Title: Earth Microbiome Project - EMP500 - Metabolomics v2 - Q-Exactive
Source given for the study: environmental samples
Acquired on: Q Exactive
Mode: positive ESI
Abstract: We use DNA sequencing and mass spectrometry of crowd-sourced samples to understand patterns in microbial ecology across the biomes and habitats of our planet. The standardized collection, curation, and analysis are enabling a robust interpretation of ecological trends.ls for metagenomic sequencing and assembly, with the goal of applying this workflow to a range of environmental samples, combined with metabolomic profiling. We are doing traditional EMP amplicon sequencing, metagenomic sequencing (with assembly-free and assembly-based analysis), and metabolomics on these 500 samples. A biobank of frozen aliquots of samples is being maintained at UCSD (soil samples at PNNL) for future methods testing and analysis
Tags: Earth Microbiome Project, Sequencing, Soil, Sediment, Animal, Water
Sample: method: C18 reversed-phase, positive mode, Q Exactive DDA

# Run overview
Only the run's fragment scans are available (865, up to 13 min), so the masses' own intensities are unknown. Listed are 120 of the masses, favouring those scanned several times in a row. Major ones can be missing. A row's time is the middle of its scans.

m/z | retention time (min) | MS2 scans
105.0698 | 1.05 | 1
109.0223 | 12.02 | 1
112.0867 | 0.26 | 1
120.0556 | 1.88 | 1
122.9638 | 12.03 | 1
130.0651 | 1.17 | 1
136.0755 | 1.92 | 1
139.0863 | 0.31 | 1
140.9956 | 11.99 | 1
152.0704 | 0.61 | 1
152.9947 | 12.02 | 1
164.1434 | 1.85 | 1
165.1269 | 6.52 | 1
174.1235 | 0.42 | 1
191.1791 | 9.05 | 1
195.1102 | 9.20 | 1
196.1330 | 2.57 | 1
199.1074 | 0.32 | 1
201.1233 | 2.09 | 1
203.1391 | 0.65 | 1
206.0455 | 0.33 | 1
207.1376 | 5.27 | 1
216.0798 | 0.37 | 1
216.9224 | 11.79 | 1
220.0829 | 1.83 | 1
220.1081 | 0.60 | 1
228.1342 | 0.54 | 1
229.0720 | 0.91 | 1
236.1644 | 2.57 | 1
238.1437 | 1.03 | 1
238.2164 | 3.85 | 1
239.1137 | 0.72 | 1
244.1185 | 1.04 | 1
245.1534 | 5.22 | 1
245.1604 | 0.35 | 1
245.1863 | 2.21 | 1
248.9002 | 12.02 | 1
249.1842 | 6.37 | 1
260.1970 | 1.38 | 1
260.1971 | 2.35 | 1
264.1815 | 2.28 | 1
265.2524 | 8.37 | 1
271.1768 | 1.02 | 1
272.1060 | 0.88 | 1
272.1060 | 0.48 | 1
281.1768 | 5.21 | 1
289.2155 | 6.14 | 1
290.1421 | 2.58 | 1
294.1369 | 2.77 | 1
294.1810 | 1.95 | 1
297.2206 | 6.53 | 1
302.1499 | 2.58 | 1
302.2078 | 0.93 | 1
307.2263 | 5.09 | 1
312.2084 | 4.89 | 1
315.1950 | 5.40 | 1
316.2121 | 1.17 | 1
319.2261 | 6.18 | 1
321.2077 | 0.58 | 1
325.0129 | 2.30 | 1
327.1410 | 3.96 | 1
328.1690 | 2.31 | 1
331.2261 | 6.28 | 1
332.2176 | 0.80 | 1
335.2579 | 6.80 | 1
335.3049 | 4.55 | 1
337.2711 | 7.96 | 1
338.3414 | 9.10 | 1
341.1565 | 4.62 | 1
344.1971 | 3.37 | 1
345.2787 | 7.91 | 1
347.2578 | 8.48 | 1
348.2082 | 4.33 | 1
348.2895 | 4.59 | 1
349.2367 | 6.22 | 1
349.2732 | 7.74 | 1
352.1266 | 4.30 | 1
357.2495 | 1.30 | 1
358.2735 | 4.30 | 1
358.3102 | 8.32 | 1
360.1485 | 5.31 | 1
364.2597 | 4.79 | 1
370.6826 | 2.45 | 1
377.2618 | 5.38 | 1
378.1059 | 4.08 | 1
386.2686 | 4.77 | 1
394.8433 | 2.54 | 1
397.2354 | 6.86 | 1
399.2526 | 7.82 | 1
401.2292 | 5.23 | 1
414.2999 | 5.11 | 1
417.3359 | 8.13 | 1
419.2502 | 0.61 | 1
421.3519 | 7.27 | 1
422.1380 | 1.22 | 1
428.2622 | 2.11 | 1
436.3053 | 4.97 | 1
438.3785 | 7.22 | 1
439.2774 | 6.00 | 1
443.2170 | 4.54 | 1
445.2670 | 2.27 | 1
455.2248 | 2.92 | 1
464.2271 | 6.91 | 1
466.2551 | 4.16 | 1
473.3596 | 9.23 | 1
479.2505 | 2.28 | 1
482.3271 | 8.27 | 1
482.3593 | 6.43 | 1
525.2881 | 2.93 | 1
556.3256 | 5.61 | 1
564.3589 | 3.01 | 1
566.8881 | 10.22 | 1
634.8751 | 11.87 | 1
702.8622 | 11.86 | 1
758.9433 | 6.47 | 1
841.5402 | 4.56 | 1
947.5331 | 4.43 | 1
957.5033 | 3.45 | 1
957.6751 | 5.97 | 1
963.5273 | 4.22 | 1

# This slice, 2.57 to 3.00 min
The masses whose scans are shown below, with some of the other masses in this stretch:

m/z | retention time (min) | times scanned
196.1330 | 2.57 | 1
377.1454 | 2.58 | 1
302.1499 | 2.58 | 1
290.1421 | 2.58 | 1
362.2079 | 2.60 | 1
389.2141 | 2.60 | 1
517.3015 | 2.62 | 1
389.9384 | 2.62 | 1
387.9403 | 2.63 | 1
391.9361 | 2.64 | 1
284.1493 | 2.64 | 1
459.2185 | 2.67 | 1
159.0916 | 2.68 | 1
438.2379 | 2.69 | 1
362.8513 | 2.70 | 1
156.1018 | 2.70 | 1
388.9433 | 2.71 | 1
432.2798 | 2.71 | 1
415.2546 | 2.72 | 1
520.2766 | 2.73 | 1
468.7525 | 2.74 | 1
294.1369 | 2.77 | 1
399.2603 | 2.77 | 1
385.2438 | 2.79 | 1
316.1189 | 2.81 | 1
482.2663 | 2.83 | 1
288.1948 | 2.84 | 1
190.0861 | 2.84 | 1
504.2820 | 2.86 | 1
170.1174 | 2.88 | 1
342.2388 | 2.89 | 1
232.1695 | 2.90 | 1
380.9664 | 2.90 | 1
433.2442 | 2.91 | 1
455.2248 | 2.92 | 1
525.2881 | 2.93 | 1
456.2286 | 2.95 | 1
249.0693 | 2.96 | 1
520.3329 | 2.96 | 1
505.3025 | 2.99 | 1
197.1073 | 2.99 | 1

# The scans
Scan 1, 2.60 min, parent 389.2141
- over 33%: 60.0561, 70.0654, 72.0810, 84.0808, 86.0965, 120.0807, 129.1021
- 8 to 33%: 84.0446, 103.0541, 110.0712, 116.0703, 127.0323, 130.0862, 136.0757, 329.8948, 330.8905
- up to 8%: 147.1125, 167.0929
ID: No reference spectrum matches. Tentative formulas, best first: C15H29N6O6+, score 0.20. Small ions: 147.1125 C6H15N2O2+, 136.0757 C8H10NO+, 130.0862 C6H12NO2+, 129.1021 C6H13N2O+, 120.0807 C8H10N+, 116.0703 C5H10NO2+, 110.0712 C5H8N3+, 103.0541 C8H7+, 86.0965 C5H12N+, 84.0808 C5H10N+, 84.0446 C4H6NO+, 72.0810 C4H10N+, 70.0654 C4H8N+. Commonly read as 136.0757 (tyrosine immonium), 120.0807 (phenylalanine immonium), 86.0965 (leucine or isoleucine immonium), though other structures fit.

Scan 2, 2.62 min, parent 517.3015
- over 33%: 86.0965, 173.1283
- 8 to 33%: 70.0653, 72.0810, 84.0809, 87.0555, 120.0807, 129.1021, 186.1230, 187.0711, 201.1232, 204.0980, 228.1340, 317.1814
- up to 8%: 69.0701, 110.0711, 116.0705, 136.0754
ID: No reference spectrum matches. Tentative formulas, best first: C27H41N4O6+, score 0.24. Small ions: 173.1283 C8H17N2O2+, 136.0754 C8H10NO+, 129.1021 C6H13N2O+, 120.0807 C8H10N+, 116.0705 C5H10NO2+, 110.0711 C5H8N3+, 87.0555 C3H7N2O+, 86.0965 C5H12N+, 84.0809 C5H10N+, 72.0810 C4H10N+, 70.0653 C4H8N+, 69.0701 C5H9+. Commonly read as 86.0965 (leucine or isoleucine immonium), 70.0653 (proline immonium), though other structures fit.

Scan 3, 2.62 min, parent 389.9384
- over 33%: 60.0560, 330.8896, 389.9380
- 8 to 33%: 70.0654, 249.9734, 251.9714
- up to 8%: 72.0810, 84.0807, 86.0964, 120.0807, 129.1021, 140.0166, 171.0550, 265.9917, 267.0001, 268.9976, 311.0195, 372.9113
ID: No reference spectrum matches. No confident formula. Small ions: 86.0964 C5H12N+, 70.0654 C4H8N+.

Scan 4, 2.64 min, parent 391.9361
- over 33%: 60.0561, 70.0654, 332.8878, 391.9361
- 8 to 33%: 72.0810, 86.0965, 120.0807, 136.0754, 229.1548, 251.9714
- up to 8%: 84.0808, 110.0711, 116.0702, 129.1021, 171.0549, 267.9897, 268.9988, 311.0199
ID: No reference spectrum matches. No confident formula. Small ions: 136.0754 C8H10NO+, 129.1021 C6H13N2O+, 120.0807 C8H10N+, 86.0965 C5H12N+, 72.0810 C4H10N+, 70.0654 C4H8N+. Commonly read as 86.0965 (leucine or isoleucine immonium), 70.0654 (proline immonium), though other structures fit.

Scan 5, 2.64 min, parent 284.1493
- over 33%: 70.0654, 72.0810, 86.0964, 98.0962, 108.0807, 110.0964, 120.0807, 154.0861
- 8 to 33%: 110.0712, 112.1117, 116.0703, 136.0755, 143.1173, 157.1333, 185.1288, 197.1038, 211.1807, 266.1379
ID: Tentative composition C14H22NO5+. Confidence 0.53.
Peak assignments:
  m/z 266.1379 C14H20NO4+
  m/z 197.1038 C10H15NO3+•
  m/z 154.0861 C8H12NO2+
  m/z 136.0755 C8H10NO+
  m/z 120.0807 C8H10N+
  m/z 116.0703 C5H10NO2+
  m/z 112.1117 C7H14N+
  m/z 110.0964 C7H12N+
  m/z 108.0807 C7H10N+
  m/z 98.0962 C6H12N+
  m/z 86.0964 C5H12N+
  m/z 72.0810 C4H10N+
  m/z 70.0654 C4H8N+

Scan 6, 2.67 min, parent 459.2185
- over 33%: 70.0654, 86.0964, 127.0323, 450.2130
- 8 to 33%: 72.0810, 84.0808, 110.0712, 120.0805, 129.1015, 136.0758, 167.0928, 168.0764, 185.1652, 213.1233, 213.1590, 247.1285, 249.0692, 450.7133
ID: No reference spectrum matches. No confident formula. Small ions: 168.0764 C7H10N3O2+, 167.0928 C7H11N4O+, 136.0758 C8H10NO+, 120.0805 C8H10N+, 110.0712 C5H8N3+, 86.0964 C5H12N+, 84.0808 C5H10N+, 72.0810 C4H10N+, 70.0654 C4H8N+. Commonly read as 86.0964 (leucine or isoleucine immonium), 84.0808 (lysine or pipecolate immonium), 70.0654 (proline immonium), though other structures fit.

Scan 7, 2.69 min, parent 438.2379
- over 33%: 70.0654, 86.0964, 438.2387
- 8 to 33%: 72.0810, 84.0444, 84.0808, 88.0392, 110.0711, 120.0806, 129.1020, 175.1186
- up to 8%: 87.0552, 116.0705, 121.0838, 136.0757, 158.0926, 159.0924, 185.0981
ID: [M+H]+ of C25H31N3O4; a weak lead is Lunarine, O=C1CCC23C=CC(=O)NCCCCNCCCNC(=O)C=Cc4ccc(c2c4)OC3C1 or something close to it. A better scan would help confirm this. Confidence 0.59.
Structure candidates for C25H31N3O4 [M+H]+, most likely first:
  Lunarine, O=C1CCC23C=CC(=O)NCCCCNCCCNC(=O)C=Cc4ccc(c2c4)OC3C1 0.30
  O=C1CCC23C=CC(=O)NCCCNCCCCNC(=O)C=Cc4ccc(c2c4)OC3C1 0.09
  none of these 0.61
Peak assignments:
  m/z 438.2387 C25H32N3O4+ (precursor)
  m/z 159.0924 C10H11N2+
  m/z 158.0926 C6H12N3O2+
  m/z 136.0757 C8H10NO+
  m/z 129.1020 C6H13N2O+
  m/z 120.0806 C8H10N+
  m/z 116.0705 C5H10NO2+
  m/z 110.0711 C5H8N3+
  m/z 88.0392 C3H6NO2+
  m/z 87.0552 C3H7N2O+
  m/z 86.0964 C5H12N+
  m/z 84.0808 C5H10N+
  m/z 84.0444 C4H6NO+
  m/z 72.0810 C4H10N+
  m/z 70.0654 C4H8N+

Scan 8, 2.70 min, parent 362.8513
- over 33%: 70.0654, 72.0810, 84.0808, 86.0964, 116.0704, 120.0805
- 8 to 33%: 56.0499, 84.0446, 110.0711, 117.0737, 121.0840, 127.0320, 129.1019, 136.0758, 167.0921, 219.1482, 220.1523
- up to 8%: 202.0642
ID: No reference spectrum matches. No confident formula. Small ions: 136.0758 C8H10NO+, 129.1019 C6H13N2O+, 120.0805 C8H10N+, 116.0704 C5H10NO2+, 110.0711 C5H8N3+, 86.0964 C5H12N+, 84.0808 C5H10N+, 84.0446 C4H6NO+, 72.0810 C4H10N+, 70.0654 C4H8N+, 56.0499 C3H6N+. Commonly read as 120.0805 (phenylalanine immonium), 110.0711 (histidine immonium), 86.0964 (leucine or isoleucine immonium), though other structures fit.

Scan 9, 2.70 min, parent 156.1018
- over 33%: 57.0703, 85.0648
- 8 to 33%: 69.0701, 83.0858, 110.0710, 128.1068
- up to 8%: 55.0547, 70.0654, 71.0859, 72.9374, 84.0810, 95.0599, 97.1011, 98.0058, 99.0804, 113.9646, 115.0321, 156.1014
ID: The ion is C8H14NO2+. Confidence 1.00.
Structure candidates for C8H15NO3 [M+H-H2O]+, most likely first:
  isovalerylalanine, CC(C)CC(=O)NC(C)C(=O)O 0.14
  2-(pentanoylamino)propanoic acid, CCCCC(=O)NC(C)C(=O)O (in silico) 0.03
  none of these 0.83
Peak assignments:
  m/z 156.1014 C8H14NO2+ (precursor)
  m/z 128.1068 C7H14NO+
  m/z 97.1011 C7H13+
  m/z 85.0648 C5H9O+
  m/z 83.0858 C6H11+
  m/z 71.0859 C5H11+
  m/z 69.0701 C5H9+
  m/z 57.0703 C4H9+
  m/z 55.0547 C4H7+

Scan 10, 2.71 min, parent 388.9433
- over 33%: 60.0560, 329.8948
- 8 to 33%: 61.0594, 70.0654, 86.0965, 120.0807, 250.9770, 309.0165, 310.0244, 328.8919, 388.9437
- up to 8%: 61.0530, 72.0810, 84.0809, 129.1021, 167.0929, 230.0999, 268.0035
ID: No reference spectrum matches. Tentative formulas, best first: C15H7BrClN4O2+, score 0.24. Small ions: 129.1021 C6H13N2O+, 120.0807 C8H10N+, 86.0965 C5H12N+, 84.0809 C5H10N+, 70.0654 C4H8N+. Commonly read as 70.0654 (proline immonium), though other structures fit.

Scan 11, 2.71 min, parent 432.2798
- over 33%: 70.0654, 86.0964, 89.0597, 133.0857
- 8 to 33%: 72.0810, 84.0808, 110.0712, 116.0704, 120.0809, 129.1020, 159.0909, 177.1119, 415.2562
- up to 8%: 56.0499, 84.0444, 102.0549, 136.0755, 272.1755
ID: The ion is C18H42NO10+. Confidence 1.00. Likely class: Organooxygen compounds.
Peak assignments:
  m/z 177.1119 C8H17O4+
  m/z 133.0857 C6H13O3+
  m/z 89.0597 C4H9O2+

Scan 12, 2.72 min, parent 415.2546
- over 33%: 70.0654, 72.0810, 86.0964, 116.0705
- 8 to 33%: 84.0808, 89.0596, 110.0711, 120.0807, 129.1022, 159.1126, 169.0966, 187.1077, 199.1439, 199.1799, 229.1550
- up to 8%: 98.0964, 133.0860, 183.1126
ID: Likely formula C19H34N4O6 ([M+H]+, ion C19H35N4O6+). Confidence 0.96.
Peak assignments:
  m/z 229.1550 C11H21N2O3+
  m/z 199.1799 C11H23N2O+
  m/z 199.1439 C10H19N2O2+
  m/z 187.1077 C8H15N2O3+
  m/z 183.1126 C9H15N2O2+
  m/z 169.0966 C8H13N2O2+
  m/z 159.1126 C7H15N2O2+
  m/z 133.0860 C6H13O3+
  m/z 129.1022 C6H13N2O+
  m/z 120.0807 C8H10N+
  m/z 116.0705 C5H10NO2+
  m/z 110.0711 C5H8N3+
  m/z 98.0964 C6H12N+
  m/z 89.0596 C4H9O2+
  m/z 86.0964 C5H12N+
  m/z 84.0808 C5H10N+
  m/z 72.0810 C4H10N+
  m/z 70.0654 C4H8N+

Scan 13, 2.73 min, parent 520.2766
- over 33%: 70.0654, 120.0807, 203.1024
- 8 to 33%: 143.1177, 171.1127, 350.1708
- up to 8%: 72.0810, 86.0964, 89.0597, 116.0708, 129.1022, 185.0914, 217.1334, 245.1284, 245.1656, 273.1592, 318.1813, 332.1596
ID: Likely formula C25H37N5O7 ([M+H]+, ion C25H38N5O7+). Confidence 1.00. Likely class: Polypeptides.
Structure candidates for C25H37N5O7 [M+H]+, most likely first:
  CC(N)C(=O)NC(C(=O)NC(Cc1ccccc1)C(=O)N1CCCC1C(=O)NC(CO)C(=O)O)C(C)C (in silico) 0.14
  none of these 0.86
Peak assignments:
  m/z 350.1708 C17H24N3O5+
  m/z 245.1284 C14H17N2O2+
  m/z 217.1334 C13H17N2O+
  m/z 203.1024 C8H15N2O4+
  m/z 171.1127 C8H15N2O2+
  m/z 143.1177 C7H15N2O+
  m/z 120.0807 C8H10N+
  m/z 72.0810 C4H10N+
  m/z 70.0654 C4H8N+

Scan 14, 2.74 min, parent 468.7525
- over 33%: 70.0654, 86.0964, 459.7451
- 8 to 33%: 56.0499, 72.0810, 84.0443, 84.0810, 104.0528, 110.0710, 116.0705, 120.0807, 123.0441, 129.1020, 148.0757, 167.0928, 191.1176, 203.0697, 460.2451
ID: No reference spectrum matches. No confident formula. Small ions: 167.0928 C7H11N4O+, 129.1020 C6H13N2O+, 123.0441 C7H7O2+, 120.0807 C8H10N+, 116.0705 C5H10NO2+, 110.0710 C5H8N3+, 86.0964 C5H12N+, 84.0810 C5H10N+, 84.0443 C4H6NO+, 72.0810 C4H10N+, 70.0654 C4H8N+, 56.0499 C3H6N+. Commonly read as 120.0807 (phenylalanine immonium), 110.0710 (histidine immonium), 86.0964 (leucine or isoleucine immonium), though other structures fit.

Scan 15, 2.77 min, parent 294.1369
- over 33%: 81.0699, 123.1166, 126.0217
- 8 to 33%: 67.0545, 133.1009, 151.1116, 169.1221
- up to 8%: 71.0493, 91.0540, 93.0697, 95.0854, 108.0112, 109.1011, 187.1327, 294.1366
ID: Likely formula C12H23NO5S ([M+H]+, ion C12H24NO5S+). Confidence 0.87.
Peak assignments:
  m/z 294.1366 C12H24NO5S+ (precursor)
  m/z 187.1327 C10H19O3+
  m/z 169.1221 C10H17O2+
  m/z 151.1116 C10H15O+
  m/z 133.1009 C10H13+
  m/z 126.0217 C2H8NO3S+
  m/z 123.1166 C9H15+
  m/z 81.0699 C6H9+
  m/z 67.0545 C5H7+

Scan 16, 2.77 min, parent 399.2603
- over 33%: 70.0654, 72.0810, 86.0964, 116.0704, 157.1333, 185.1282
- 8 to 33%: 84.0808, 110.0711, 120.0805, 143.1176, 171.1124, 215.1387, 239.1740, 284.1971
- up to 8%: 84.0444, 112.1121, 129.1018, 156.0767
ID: Likely formula C19H34N4O5 ([M+H]+, ion C19H35N4O5+). Confidence 0.98.
Structure candidates for C19H34N4O5 [M+H]+, most likely first:
  CCC(C)C(N)C(=O)NC(C)C(=O)NC(C(=O)N1CCCC1C(=O)O)C(C)C 0.05
  CC(C)CC(NC(=O)C(C)N)C(=O)NC(C(=O)N1CCCC1C(=O)O)C(C)C (in silico) 0.03
  CCC(C)C(NC(=O)C(C)N)C(=O)NC(C(=O)N1CCCC1C(=O)O)C(C)C (in silico) 0.03
  none of these 0.89
Peak assignments:
  m/z 284.1971 C14H26N3O3+
  m/z 215.1387 C10H19N2O3+
  m/z 185.1282 C9H17N2O2+
  m/z 171.1124 C8H15N2O2+
  m/z 157.1333 C8H17N2O+
  m/z 156.0767 C6H10N3O2+
  m/z 143.1176 C7H15N2O+
  m/z 129.1018 C6H13N2O+
  m/z 120.0805 C8H10N+
  m/z 116.0704 C5H10NO2+
  m/z 112.1121 C7H14N+
  m/z 110.0711 C5H8N3+
  m/z 86.0964 C5H12N+
  m/z 84.0808 C5H10N+
  m/z 84.0444 C4H6NO+
  m/z 72.0810 C4H10N+
  m/z 70.0654 C4H8N+

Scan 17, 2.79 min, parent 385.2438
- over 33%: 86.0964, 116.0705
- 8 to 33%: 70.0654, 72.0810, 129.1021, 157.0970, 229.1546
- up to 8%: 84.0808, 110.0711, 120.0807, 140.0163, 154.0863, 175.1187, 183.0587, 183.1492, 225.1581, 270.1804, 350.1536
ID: Likely formula C18H32N4O5 ([M+H]+, ion C18H33N4O5+). Confidence 0.97.
Peak assignments:
  m/z 270.1804 C13H24N3O3+
  m/z 229.1546 C11H21N2O3+
  m/z 175.1187 C6H15N4O2+
  m/z 157.0970 C7H13N2O2+
  m/z 129.1021 C6H13N2O+
  m/z 120.0807 C8H10N+
  m/z 116.0705 C5H10NO2+
  m/z 86.0964 C5H12N+
  m/z 84.0808 C5H10N+
  m/z 72.0810 C4H10N+
  m/z 70.0654 C4H8N+

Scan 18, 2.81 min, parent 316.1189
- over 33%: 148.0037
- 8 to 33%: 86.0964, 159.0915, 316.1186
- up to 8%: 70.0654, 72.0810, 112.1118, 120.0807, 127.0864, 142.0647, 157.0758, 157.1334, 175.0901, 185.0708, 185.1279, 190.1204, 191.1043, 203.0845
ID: Comes out with scan 15, and together they fit one molecule, C12H23NO5S, as [M+H]+ there and [M+Na]+ here. So this ion is probably C12H23NNaO5S+.
Peak assignments:
  m/z 316.1186 C12H23NNaO5S+ (precursor)
  m/z 86.0964 C5H12N+
  m/z 70.0654 C4H8N+

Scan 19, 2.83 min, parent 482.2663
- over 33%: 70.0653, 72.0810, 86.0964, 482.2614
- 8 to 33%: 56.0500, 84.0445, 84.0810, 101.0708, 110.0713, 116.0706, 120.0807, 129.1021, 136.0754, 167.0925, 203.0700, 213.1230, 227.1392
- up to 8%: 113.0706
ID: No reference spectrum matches. No confident formula. Small ions: 167.0925 C7H11N4O+, 136.0754 C8H10NO+, 129.1021 C6H13N2O+, 120.0807 C8H10N+, 116.0706 C5H10NO2+, 113.0706 C5H9N2O+, 110.0713 C5H8N3+, 101.0708 C4H9N2O+, 86.0964 C5H12N+, 84.0810 C5H10N+, 84.0445 C4H6NO+, 72.0810 C4H10N+, 70.0653 C4H8N+, 56.0500 C3H6N+. Commonly read as 120.0807 (phenylalanine immonium), 110.0713 (histidine immonium), 86.0964 (leucine or isoleucine immonium), though other structures fit.

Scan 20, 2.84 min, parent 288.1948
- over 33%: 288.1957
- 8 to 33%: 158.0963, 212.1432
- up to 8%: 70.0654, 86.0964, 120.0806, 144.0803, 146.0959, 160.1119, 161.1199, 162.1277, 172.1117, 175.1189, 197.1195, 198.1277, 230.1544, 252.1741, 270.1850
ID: The ion is C18H26NO2+. Confidence 1.00.
Peak assignments:
  m/z 288.1957 C18H26NO2+ (precursor)
  m/z 270.1850 C18H24NO+
  m/z 252.1741 C18H22N+
  m/z 230.1544 C15H20NO+
  m/z 212.1432 C15H18N+
  m/z 198.1277 C14H16N+
  m/z 172.1117 C12H14N+
  m/z 162.1277 C11H16N+
  m/z 160.1119 C11H14N+
  m/z 158.0963 C11H12N+
  m/z 146.0959 C10H12N+
  m/z 144.0803 C10H10N+
  m/z 120.0806 C8H10N+
  m/z 86.0964 C5H12N+
  m/z 70.0654 C4H8N+

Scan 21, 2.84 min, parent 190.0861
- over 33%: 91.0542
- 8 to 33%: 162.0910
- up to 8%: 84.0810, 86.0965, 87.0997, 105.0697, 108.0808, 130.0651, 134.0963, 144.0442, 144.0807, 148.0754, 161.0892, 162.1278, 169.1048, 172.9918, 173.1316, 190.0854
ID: The ion is C11H12NO2+. Confidence 0.97.
Peak assignments:
  m/z 190.0854 C11H12NO2+ (precursor)
  m/z 162.0910 C10H12NO+
  m/z 148.0754 C9H10NO+
  m/z 144.0807 C10H10N+
  m/z 144.0442 C9H6NO+
  m/z 130.0651 C9H8N+
  m/z 91.0542 C7H7+

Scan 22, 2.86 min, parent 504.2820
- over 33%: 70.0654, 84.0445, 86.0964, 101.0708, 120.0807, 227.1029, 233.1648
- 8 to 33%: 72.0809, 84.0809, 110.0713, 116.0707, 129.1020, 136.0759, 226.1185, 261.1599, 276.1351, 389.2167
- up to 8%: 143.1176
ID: Likely formula C25H37N5O6 ([M+H]+, ion C25H38N5O6+). Confidence 0.97.
Structure candidates for C25H37N5O6 [M+H]+, most likely first:
  CC(C)CC(NC(=O)C(N)Cc1ccccc1)C(=O)NC(CCC(N)=O)C(=O)N1CCCC1C(=O)O (in silico) 0.19
  none of these 0.81
Peak assignments:
  m/z 389.2167 C20H29N4O4+
  m/z 261.1599 C15H21N2O2+
  m/z 233.1648 C14H21N2O+
  m/z 227.1029 C10H15N2O4+
  m/z 226.1185 C10H16N3O3+
  m/z 143.1176 C7H15N2O+
  m/z 136.0759 C8H10NO+
  m/z 129.1020 C6H13N2O+
  m/z 120.0807 C8H10N+
  m/z 116.0707 C5H10NO2+
  m/z 110.0713 C5H8N3+
  m/z 101.0708 C4H9N2O+
  m/z 86.0964 C5H12N+
  m/z 84.0809 C5H10N+
  m/z 84.0445 C4H6NO+
  m/z 72.0809 C4H10N+
  m/z 70.0654 C4H8N+

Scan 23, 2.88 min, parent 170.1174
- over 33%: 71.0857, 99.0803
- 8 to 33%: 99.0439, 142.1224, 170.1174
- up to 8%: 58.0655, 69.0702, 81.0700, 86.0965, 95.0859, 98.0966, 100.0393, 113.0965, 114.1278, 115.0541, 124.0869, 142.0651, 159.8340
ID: The ion is C9H16NO2+. Confidence 0.98.
Peak assignments:
  m/z 170.1174 C9H16NO2+ (precursor)
  m/z 142.1224 C8H16NO+
  m/z 114.1278 C7H16N+
  m/z 99.0803 C6H11O+
  m/z 99.0439 C5H7O2+
  m/z 81.0700 C6H9+
  m/z 71.0857 C5H11+

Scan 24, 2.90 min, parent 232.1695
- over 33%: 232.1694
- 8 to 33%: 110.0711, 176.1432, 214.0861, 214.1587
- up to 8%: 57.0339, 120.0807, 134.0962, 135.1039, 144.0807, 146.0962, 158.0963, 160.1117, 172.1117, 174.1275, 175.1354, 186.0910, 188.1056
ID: Likely formula C15H21NO ([M+H]+, ion C15H22NO+). Confidence 0.74.
Peak assignments:
  m/z 232.1694 C15H22NO+ (precursor)
  m/z 214.1587 C15H20N+
  m/z 176.1432 C12H18N+
  m/z 175.1354 C12H17N+•
  m/z 174.1275 C12H16N+
  m/z 172.1117 C12H14N+
  m/z 160.1117 C11H14N+
  m/z 158.0963 C11H12N+
  m/z 146.0962 C10H12N+
  m/z 144.0807 C10H10N+
  m/z 135.1039 C9H13N+•
  m/z 134.0962 C9H12N+
  m/z 120.0807 C8H10N+
  m/z 57.0339 C3H5O+

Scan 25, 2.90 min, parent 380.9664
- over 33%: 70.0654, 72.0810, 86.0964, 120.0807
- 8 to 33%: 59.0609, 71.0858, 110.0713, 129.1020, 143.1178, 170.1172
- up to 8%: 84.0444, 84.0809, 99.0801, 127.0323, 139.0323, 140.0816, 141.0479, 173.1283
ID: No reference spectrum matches. No confident formula. Small ions: 173.1283 C8H17N2O2+, 170.1172 C9H16NO2+, 143.1178 C7H15N2O+, 140.0816 C6H10N3O+, 129.1020 C6H13N2O+, 120.0807 C8H10N+, 110.0713 C5H8N3+, 99.0801 C6H11O+, 86.0964 C5H12N+, 84.0809 C5H10N+, 84.0444 C4H6NO+, 72.0810 C4H10N+, 71.0858 C5H11+, 70.0654 C4H8N+, 59.0609 C2H7N2+. Commonly read as 120.0807 (phenylalanine immonium), 110.0713 (histidine immonium), 86.0964 (leucine or isoleucine immonium), though other structures fit.

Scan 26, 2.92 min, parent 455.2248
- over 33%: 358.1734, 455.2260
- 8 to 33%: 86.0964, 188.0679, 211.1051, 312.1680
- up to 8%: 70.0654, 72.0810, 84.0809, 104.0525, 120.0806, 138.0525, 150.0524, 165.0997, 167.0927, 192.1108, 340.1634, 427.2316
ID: Likely formula C22H32N4O5 ([M+Na]+, ion C22H32N4NaO5+). Confidence 0.97.
Peak assignments:
  m/z 455.2260 C22H32N4NaO5+ (precursor)
  m/z 358.1734 C17H25N3NaO4+
  m/z 340.1634 C17H23N3NaO3+
  m/z 312.1680 C16H23N3NaO2+
  m/z 211.1051 C8H16N2NaO3+
  m/z 188.0679 C9H11NNaO2+
  m/z 167.0927 C7H11N4O+
  m/z 165.0997 C7H14N2NaO+
  m/z 150.0524 C6H9NNaO2+
  m/z 138.0525 C5H9NNaO2+
  m/z 120.0806 C8H10N+
  m/z 86.0964 C5H12N+
  m/z 72.0810 C4H10N+
  m/z 70.0654 C4H8N+

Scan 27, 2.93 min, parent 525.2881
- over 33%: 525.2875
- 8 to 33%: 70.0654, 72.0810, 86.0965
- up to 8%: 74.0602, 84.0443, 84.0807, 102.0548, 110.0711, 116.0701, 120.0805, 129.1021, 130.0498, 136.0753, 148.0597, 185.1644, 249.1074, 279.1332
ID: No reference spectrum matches. No confident formula. Small ions: 130.0498 C5H8NO3+, 129.1021 C6H13N2O+, 120.0805 C8H10N+, 116.0701 C5H10NO2+, 110.0711 C5H8N3+, 102.0548 C4H8NO2+, 86.0965 C5H12N+, 84.0807 C5H10N+, 84.0443 C4H6NO+, 74.0602 C3H8NO+, 72.0810 C4H10N+, 70.0654 C4H8N+. Commonly read as 120.0805 (phenylalanine immonium), 110.0711 (histidine immonium), 86.0965 (leucine or isoleucine immonium), though other structures fit.

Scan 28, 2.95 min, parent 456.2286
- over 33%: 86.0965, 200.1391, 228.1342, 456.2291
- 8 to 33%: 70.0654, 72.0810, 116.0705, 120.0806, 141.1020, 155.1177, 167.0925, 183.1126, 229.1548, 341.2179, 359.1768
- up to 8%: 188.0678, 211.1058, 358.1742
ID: Likely formula C22H32N4O5 ([M+Na]+, ion C22H32N4NaO5+). The selected precursor is its M+1 isotope peak. Confidence 0.74.

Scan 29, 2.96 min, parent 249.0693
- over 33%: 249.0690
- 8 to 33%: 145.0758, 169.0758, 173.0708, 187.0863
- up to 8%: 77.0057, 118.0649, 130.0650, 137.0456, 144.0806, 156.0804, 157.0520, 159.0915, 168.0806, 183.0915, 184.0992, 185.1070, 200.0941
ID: Likely formula C12H12N2O2S ([M+H]+, ion C12H13N2O2S+). Confidence 0.79.
Structure candidates for C12H12N2O2S [M+H]+, most likely first:
  O=S1(=O)CCNC=C1c1c[nH]c2ccccc12 (in silico) 0.07
  O=S1(=O)C=C(c2c[nH]c3ccccc23)NCC1 (in silico) 0.04
  none of these 0.89
Peak assignments:
  m/z 249.0690 C12H13N2O2S+ (precursor)
  m/z 200.0941 C12H12N2O+•
  m/z 187.0863 C11H11N2O+
  m/z 185.1070 C12H13N2+
  m/z 184.0992 C12H12N2+•
  m/z 183.0915 C12H11N2+
  m/z 173.0708 C10H9N2O+
  m/z 169.0758 C11H9N2+
  m/z 168.0806 C12H10N+
  m/z 159.0915 C10H11N2+
  m/z 157.0520 C10H7NO+•
  m/z 156.0804 C11H10N+
  m/z 145.0758 C9H9N2+
  m/z 144.0806 C10H10N+
  m/z 130.0650 C9H8N+
  m/z 118.0649 C8H8N+
  m/z 77.0057 C2H5OS+

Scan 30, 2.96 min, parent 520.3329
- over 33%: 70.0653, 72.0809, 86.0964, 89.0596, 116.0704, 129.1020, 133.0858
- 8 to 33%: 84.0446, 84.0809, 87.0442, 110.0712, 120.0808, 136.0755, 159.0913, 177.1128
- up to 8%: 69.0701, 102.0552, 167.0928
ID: Tentative composition C22H50NO12+. Confidence 0.81. Likely class: Organooxygen compounds.
Peak assignments:
  m/z 177.1128 C8H17O4+
  m/z 133.0858 C6H13O3+
  m/z 89.0596 C4H9O2+
  m/z 87.0442 C4H7O2+
  m/z 69.0701 C5H9+

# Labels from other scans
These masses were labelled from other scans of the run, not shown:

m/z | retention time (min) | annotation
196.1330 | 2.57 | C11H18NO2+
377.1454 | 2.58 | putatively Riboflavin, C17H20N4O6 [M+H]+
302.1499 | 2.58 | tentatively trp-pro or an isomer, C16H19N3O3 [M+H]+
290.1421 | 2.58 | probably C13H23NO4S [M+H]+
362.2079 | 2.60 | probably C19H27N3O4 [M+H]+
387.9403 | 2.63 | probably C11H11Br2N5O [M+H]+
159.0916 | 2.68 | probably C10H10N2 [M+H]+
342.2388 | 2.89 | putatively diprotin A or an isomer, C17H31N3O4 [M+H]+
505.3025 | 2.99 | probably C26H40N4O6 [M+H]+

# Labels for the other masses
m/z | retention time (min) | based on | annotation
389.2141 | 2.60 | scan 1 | unlabelled
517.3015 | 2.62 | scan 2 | unlabelled
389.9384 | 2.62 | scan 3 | unlabelled
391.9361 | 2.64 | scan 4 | unlabelled
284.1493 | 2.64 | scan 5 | tentatively C14H22NO5+
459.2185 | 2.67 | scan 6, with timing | probably [M+2Na-H]+ of the molecule that gives 415.2546 (C19H34N4O6)
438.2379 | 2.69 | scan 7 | tentatively Lunarine or an isomer, C25H31N3O4 [M+H]+
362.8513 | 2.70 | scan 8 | unlabelled
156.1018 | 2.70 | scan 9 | C8H14NO2+
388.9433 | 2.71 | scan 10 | unlabelled
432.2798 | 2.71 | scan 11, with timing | C18H42NO10+, though it may just be [M+NH4]+ of the molecule that gives 415.2546 (C19H34N4O6)
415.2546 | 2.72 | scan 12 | probably C19H34N4O6 [M+H]+
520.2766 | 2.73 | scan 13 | probably C25H37N5O7 [M+H]+
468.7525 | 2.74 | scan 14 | unlabelled
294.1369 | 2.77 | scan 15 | probably C12H23NO5S [M+H]+
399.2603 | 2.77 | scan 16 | probably C19H34N4O5 [M+H]+
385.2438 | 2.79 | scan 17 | probably C18H32N4O5 [M+H]+
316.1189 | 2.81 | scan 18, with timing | probably [M+Na]+ of the molecule that gives 294.1369 (C12H23NO5S)
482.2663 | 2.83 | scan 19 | unlabelled
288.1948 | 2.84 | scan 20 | C18H26NO2+
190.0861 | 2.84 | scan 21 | C11H12NO2+
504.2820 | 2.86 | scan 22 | probably C25H37N5O6 [M+H]+
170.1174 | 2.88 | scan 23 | C9H16NO2+
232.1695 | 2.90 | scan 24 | probably C15H21NO [M+H]+
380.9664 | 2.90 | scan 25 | unlabelled
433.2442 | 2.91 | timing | probably [M+H]+ of the molecule that gives 455.2248 (C22H32N4O5)
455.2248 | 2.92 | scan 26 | probably C22H32N4O5 [M+Na]+
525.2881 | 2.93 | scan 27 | unlabelled
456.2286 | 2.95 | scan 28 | perhaps an isotope peak of C22H32N4NaO5+
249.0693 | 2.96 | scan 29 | probably C12H12N2O2S [M+H]+
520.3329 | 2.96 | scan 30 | tentatively C22H50NO12+, in a PEG-type series, so probably a contaminant
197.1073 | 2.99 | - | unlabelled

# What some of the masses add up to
- At 2.72 min, 2 masses probably come from one molecule, C19H34N4O6: 415.2546 [M+H]+ and 459.2185 [M+2Na-H]+.
- At 2.77 min, 2 masses probably come from one molecule, C12H23NO5S: 294.1369 [M+H]+ and 316.1189 [M+Na]+.
- At 2.92 min, 2 masses probably come from one molecule, C22H32N4O5: 455.2248 [M+Na]+ and 433.2442 [M+H]+.